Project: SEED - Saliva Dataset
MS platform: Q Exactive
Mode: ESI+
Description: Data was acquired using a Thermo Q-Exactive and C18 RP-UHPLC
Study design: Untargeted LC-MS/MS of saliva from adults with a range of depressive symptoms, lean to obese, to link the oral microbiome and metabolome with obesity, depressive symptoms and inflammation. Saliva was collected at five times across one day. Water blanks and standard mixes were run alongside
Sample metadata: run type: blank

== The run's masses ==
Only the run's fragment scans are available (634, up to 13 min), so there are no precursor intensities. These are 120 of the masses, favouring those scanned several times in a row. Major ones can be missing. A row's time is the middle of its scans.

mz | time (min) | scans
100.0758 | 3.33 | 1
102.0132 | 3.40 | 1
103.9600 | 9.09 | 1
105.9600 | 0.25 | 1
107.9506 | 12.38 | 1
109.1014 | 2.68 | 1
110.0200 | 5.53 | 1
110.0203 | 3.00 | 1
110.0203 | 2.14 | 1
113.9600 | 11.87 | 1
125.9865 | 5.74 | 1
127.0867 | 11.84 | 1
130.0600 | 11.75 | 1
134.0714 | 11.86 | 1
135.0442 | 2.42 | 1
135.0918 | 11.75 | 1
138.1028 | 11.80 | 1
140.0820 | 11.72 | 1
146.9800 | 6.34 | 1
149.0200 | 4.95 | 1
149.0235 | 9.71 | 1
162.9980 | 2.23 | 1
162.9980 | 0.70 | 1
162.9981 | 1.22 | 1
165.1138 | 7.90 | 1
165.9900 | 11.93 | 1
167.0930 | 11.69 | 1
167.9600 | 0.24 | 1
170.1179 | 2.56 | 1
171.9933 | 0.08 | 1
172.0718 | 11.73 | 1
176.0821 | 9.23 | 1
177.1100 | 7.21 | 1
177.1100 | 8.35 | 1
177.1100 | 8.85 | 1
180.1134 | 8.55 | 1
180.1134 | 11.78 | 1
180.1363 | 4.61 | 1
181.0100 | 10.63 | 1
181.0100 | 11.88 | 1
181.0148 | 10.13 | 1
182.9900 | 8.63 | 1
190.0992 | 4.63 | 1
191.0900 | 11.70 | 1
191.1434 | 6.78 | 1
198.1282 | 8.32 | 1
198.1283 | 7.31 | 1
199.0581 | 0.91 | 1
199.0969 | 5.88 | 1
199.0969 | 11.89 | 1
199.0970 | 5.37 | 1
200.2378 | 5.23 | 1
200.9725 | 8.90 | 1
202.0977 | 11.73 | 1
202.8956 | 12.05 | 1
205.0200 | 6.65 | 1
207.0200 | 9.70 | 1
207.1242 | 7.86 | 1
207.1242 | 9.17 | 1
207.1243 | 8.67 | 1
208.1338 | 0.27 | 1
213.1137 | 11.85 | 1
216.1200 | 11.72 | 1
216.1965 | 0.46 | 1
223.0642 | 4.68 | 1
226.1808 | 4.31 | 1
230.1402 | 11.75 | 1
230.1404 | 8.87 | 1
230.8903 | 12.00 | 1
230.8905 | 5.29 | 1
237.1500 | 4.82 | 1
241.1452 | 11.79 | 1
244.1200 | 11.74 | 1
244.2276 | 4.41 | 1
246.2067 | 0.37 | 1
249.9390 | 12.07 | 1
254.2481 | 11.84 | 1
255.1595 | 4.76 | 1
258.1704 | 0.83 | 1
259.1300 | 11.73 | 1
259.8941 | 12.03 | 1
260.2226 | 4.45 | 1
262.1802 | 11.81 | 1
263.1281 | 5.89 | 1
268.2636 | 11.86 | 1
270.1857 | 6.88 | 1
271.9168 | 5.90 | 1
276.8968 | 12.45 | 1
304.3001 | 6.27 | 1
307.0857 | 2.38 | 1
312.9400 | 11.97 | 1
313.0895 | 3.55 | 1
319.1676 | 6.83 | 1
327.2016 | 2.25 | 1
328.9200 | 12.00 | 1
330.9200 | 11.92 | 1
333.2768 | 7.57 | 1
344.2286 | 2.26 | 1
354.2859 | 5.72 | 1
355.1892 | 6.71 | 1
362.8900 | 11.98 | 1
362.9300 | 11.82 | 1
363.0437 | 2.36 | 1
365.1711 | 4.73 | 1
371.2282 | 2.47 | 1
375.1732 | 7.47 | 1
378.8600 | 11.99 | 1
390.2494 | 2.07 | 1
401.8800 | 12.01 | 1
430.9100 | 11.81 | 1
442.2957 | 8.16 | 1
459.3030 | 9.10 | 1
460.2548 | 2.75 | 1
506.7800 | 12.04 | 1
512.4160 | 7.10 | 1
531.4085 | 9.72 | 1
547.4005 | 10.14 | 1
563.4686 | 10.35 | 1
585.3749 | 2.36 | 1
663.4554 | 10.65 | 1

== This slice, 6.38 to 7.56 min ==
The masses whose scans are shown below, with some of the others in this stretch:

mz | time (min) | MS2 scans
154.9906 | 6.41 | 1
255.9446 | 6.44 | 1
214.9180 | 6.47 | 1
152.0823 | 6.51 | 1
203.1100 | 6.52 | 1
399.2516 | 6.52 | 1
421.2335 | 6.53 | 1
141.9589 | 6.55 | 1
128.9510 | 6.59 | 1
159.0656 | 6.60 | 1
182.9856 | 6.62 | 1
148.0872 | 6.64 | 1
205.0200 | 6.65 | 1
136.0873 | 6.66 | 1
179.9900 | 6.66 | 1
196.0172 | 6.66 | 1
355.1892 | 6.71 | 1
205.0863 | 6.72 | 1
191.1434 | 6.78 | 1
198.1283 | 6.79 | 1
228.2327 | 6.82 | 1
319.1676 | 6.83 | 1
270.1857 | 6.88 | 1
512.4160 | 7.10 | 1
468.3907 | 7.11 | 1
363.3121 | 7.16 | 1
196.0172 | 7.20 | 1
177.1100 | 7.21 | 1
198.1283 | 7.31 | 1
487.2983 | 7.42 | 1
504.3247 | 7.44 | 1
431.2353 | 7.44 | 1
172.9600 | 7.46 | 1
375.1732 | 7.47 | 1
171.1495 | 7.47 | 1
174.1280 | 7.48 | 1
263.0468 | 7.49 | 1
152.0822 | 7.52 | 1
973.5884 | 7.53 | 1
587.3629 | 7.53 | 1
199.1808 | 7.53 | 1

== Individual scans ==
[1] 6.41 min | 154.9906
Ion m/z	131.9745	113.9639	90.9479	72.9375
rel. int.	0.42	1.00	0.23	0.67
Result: Likely inorganic or metal-containing ion. (p = 0.80)

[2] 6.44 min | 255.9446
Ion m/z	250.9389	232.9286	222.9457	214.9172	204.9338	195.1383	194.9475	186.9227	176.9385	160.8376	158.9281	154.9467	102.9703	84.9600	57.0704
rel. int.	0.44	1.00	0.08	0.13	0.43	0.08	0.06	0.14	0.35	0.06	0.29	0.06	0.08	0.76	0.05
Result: Likely inorganic or metal-containing ion. (p = 0.80)

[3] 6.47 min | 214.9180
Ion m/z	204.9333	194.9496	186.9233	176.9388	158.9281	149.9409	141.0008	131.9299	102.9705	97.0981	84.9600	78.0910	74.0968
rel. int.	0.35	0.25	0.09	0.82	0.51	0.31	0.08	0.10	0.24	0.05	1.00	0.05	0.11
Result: Likely inorganic or metal-containing ion. (p = 0.80)

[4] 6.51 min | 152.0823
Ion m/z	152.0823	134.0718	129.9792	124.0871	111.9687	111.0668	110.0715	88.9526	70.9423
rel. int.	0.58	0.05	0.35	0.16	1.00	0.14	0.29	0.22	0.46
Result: Tentative composition C7H10N3O+. The call may need more than this one scan. Some main peaks are unassigned, so the spectrum may be mixed.

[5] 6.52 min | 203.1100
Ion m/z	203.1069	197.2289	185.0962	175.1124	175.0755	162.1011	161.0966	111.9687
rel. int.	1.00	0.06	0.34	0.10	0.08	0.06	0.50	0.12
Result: C13H15O2+; most likely C13H14O2 as [M+H]+. No structure assigned. (p = 0.77).
Fragment ions:
  203.1069 = precursor
  185.0962 = C13H13O+
  175.1124 = C12H15O+
  175.0755 = C11H11O2+
  161.0966 = C11H13O+

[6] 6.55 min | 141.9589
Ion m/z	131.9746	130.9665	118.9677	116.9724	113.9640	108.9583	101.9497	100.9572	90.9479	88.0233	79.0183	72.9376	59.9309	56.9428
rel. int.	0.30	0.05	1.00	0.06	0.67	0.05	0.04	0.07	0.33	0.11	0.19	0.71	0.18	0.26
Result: Likely inorganic or metal-containing ion. (p = 0.80)

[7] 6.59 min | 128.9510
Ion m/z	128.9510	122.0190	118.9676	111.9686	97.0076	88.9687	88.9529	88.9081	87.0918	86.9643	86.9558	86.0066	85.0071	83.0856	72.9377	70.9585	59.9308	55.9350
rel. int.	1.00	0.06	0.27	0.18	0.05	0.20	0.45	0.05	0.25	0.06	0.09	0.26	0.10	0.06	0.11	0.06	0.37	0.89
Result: Likely inorganic or metal-containing ion. (p = 0.80)

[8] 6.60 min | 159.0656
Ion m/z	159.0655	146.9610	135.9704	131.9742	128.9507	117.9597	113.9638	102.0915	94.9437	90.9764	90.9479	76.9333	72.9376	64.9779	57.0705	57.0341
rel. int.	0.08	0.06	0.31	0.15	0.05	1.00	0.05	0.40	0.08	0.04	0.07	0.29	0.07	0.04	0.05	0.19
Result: Tentative composition C7H11O4+. This scan alone may not settle the call. Some main peaks are unassigned, so the spectrum may be mixed.

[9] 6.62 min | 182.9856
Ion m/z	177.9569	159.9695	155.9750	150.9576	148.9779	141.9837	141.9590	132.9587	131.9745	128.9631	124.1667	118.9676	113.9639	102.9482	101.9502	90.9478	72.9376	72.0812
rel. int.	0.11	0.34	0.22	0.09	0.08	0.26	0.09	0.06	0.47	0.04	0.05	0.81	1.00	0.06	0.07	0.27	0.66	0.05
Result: Likely inorganic or metal-containing ion. (p = 0.80)

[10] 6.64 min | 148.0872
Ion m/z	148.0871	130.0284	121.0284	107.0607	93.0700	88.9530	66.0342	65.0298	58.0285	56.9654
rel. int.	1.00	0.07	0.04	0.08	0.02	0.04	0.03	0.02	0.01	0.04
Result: Composition C8H10N3+; not identified further. This scan alone may not settle the call.

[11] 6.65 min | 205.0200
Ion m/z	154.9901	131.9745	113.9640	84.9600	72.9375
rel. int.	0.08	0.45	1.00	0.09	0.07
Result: Likely inorganic or metal-containing ion. (p = 0.80)

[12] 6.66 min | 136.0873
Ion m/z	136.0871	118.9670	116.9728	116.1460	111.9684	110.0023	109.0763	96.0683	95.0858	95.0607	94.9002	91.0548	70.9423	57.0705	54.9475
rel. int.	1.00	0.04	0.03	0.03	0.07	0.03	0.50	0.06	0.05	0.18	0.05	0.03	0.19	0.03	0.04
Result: Composition C7H10N3+; not identified further. This scan alone may not settle the call. (p = 0.98).
Fragment ions:
  136.0871 = precursor
  109.0763 = C6H9N2+
  95.0607 = C5H7N2+

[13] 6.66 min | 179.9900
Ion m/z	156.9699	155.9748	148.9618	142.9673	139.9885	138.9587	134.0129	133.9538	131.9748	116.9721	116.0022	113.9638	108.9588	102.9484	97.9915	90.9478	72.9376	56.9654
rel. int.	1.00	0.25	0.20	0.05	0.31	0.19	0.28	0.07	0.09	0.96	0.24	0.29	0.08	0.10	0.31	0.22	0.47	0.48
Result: Likely inorganic or metal-containing ion. (p = 0.80)

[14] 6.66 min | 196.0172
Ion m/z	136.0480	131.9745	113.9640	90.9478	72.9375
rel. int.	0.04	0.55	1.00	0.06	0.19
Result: Likely inorganic or metal-containing ion. (p = 0.80)

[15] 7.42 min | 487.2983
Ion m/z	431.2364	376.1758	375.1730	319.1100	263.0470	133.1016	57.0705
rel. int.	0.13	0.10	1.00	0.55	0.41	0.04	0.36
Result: Tentatively CC(C)(C)c1cc2c(c(C(C)(C)C)c1)OP(=O)(O)Oc1c(cc(C(C)(C)C)cc1C(C)(C)C)C2 (C29H43O4P, [M+H]+). (p = 0.53). Class: Organic phosphoric acids and derivatives.
Fragment ions:
  431.2364 = C25H36O4P+
  375.1730 = C21H28O4P+
  319.1100 = C17H20O4P+
  263.0470 = C13H12O4P+
  133.1016 = C10H13+
  57.0705 = C4H9+
Chance of each structure for C29H43O4P [M+H]+:
  CC(C)(C)c1cc2c(c(C(C)(C)C)c1)OP(=O)(O)Oc1c(cc(C(C)(C)C)cc1C(C)(C)C)C2: 0.53
  CC(C)(C)c1ccc2c(C(C)(C)C)c1Cc1c(C(C)(C)C)ccc(c1C(C)(C)C)OP(=O)(O)O2: 0.04
  COP1(=O)Oc2c(cc(C(C)(C)C)cc2C(C)(C)C)-c2cc(C(C)(C)C)cc(C(C)(C)C)c2O1: 0.04
  CC(C)(C)c1cc2c(c(C(C)(C)C)c1)Cc1c(cc(C(C)(C)C)cc1C(C)(C)C)OP(=O)(O)O2: 0.04
  not listed: 0.35

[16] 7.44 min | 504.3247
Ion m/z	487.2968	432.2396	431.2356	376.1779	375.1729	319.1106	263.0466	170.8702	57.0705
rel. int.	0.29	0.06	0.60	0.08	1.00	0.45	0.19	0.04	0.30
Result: Appears at about the same time as scan 15, and together they fit one molecule, C29H43O4P, as [M+H]+ there and [M+NH4]+ here. Tentatively CC(C)(C)c1cc2c(c(C(C)(C)C)c1)OP(=O)(O)Oc1c(cc(C(C)(C)C)cc1C(C)(C)C)C2 (C29H43O4P, [M+NH4]+). (p = 0.62).
Fragment ions:
  487.2968 = C29H44O4P+
  431.2356 = C25H36O4P+
  375.1729 = C21H28O4P+
  319.1106 = C17H20O4P+
  263.0466 = C13H12O4P+
  57.0705 = C4H9+
Chance of each structure for C29H43O4P [M+NH4]+:
  CC(C)(C)c1cc2c(c(C(C)(C)C)c1)OP(=O)(O)Oc1c(cc(C(C)(C)C)cc1C(C)(C)C)C2: 0.62
  not listed: 0.38

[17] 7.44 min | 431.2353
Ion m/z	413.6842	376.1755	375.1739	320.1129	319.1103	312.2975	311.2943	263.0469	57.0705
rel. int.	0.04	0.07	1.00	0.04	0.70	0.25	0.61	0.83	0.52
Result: Tentative composition C25H36O4P+. This scan alone may not settle the call. (p = 0.79).
Fragment ions:
  375.1739 = C21H28O4P+
  319.1103 = C17H20O4P+
  263.0469 = C13H12O4P+
  57.0705 = C4H9+

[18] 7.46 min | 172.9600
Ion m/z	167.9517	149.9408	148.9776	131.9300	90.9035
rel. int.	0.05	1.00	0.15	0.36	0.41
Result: Likely inorganic or metal-containing ion. (p = 0.80)

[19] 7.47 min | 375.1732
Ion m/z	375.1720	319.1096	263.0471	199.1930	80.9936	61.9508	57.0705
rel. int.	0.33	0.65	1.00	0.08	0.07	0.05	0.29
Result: Tentative composition C21H28O4P+. (p = 0.70).
Fragment ions:
  375.1720 = precursor
  319.1096 = C17H20O4P+
  263.0471 = C13H12O4P+
  57.0705 = C4H9+
Chance of each structure for C21H27O4P [M+H]+:
  CC(C)(C)c1ccc2c(c1)Cc1cc(C(C)(C)C)ccc1OP(=O)(O)O2: 0.18
  CC(C)(C)c1cc(CP2(=O)Oc3ccccc3O2)cc(C(C)(C)C)c1O: 0.03
  not listed: 0.79

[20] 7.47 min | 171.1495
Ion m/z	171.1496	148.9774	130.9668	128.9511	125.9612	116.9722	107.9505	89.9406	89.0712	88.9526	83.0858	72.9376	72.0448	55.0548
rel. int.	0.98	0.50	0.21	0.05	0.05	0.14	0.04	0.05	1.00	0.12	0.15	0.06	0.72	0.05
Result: Tentatively 3-Cyclohexyl-1,1-dimethylurea, CN(C)C(=O)NC1CCCCC1 (C9H18N2O, [M+H]+). (p = 0.58).
Fragment ions:
  171.1496 = precursor
  89.0712 = C3H9N2O+
  83.0858 = C6H11+
  72.0448 = C3H6NO+
  55.0548 = C4H7+
Chance of each structure for C9H18N2O [M+H]+:
  3-Cyclohexyl-1,1-dimethylurea, CN(C)C(=O)NC1CCCCC1: 0.58
  not listed: 0.42

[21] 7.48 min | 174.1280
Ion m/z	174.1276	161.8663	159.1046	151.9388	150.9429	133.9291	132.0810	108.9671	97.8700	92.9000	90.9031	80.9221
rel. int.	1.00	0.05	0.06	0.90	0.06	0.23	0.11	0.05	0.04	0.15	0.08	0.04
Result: Tentative composition C12H16N+.

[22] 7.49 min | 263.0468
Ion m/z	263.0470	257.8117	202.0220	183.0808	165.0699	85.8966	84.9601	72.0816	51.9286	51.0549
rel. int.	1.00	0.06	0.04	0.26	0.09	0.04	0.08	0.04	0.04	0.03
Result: Neutral losses: HPO3 to 183.0808, H3PO4 to 165.0699. No confident formula. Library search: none.

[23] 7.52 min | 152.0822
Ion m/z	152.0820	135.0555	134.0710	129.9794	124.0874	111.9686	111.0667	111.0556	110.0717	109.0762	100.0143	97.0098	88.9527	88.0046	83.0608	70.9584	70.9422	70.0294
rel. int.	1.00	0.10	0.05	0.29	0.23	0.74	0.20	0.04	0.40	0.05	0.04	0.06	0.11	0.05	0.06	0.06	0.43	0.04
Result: Tentative composition C7H10N3O+. This scan alone may not settle the call.

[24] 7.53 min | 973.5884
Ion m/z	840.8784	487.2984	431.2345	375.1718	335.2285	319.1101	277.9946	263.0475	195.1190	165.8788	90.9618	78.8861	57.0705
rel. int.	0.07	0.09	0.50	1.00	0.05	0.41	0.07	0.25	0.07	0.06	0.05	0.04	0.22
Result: Tentative composition C58H87O8P2+. (p = 0.83).
Fragment ions:
  319.1101 = C17H20O4P+
  263.0475 = C13H12O4P+
  57.0705 = C4H9+

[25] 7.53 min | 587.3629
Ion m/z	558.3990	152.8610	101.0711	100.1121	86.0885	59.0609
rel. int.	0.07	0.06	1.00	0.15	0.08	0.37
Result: No confident formula. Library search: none.

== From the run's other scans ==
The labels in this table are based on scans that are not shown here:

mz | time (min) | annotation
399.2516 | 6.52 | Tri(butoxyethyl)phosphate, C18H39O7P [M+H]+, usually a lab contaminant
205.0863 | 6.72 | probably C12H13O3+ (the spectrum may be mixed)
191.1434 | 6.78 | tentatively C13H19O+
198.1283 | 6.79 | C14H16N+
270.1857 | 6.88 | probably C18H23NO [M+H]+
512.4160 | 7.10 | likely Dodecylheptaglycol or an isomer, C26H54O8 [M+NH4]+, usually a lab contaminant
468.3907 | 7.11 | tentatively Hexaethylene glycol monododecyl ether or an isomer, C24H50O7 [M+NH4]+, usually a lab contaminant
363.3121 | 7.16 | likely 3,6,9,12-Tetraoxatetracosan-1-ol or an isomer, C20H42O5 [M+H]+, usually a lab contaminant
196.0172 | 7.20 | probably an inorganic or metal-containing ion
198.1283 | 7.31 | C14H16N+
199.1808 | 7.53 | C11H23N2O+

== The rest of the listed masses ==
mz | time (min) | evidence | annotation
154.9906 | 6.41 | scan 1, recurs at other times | probably an inorganic or metal-containing ion (perhaps background, or a peak's tail)
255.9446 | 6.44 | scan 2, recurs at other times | probably an inorganic or metal-containing ion (perhaps background, or a peak's tail)
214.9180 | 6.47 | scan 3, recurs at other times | probably an inorganic or metal-containing ion (perhaps background, or a peak's tail)
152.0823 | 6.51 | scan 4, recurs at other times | tentatively C7H10N3O+ (the spectrum may be mixed) (perhaps background, or a peak's tail)
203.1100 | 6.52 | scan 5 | probably C13H14O2 [M+H]+
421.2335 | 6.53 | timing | probably [M+Na]+ of the molecule that gives 399.2516 (Tri(butoxyethyl)phosphate), usually a lab contaminant
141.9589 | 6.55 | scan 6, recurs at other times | probably an inorganic or metal-containing ion (perhaps background, or a peak's tail)
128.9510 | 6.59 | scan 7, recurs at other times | probably an inorganic or metal-containing ion (perhaps background, or a peak's tail)
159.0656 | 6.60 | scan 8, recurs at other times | tentatively C7H11O4+ (the spectrum may be mixed) (perhaps background, or a peak's tail)
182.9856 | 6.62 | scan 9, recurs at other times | probably an inorganic or metal-containing ion (perhaps background, or a peak's tail)
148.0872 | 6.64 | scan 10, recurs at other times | probably C8H10N3+ (perhaps background, or a peak's tail)
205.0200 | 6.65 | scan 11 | probably an inorganic or metal-containing ion
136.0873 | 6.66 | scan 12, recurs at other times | probably C7H10N3+ (perhaps background, or a peak's tail)
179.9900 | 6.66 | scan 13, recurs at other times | probably an inorganic or metal-containing ion (perhaps background, or a peak's tail)
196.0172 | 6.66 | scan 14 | probably an inorganic or metal-containing ion
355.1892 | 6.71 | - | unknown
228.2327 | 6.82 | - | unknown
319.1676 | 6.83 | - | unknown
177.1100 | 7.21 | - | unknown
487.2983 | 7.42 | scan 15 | tentatively CC(C)(C)c1cc2c(c(C(C)(C)C)c1)OP(=O)(O)Oc1c(cc(C(C)(C)C)cc1C(C)(C)C)C2, C29H43O4P [M+H]+, usually a lab contaminant
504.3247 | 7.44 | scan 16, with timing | probably [M+NH4]+ of the molecule that gives 487.2983 (C29H43O4P), usually a lab contaminant
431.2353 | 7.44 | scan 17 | tentatively C25H36O4P+
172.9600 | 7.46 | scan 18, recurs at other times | probably an inorganic or metal-containing ion (perhaps background, or a peak's tail)
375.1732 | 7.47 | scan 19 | tentatively C21H28O4P+
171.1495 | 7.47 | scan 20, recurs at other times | tentatively 3-Cyclohexyl-1,1-dimethylurea, C9H18N2O [M+H]+ (perhaps background, or a peak's tail)
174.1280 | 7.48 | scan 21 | tentatively C12H16N+
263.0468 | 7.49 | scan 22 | unknown
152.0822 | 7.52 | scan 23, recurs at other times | tentatively C7H10N3O+ (perhaps background, or a peak's tail)
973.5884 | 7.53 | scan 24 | tentatively C58H87O8P2+
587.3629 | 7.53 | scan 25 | unknown

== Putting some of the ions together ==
- At 6.52 min, 2 masses probably come from one molecule, Tri(butoxyethyl)phosphate (C18H39O7P), usually a lab contaminant: 399.2516 [M+H]+ and 421.2335 [M+Na]+.
- At 7.42 min, 2 masses probably come from one molecule, tentatively CC(C)(C)c1cc2c(c(C(C)(C)C)c1)OP(=O)(O)Oc1c(cc(C(C)(C)C)cc1C(C)(C)C)C2 (C29H43O4P), usually a lab contaminant: 487.2983 [M+H]+ and 504.3247 [M+NH4]+.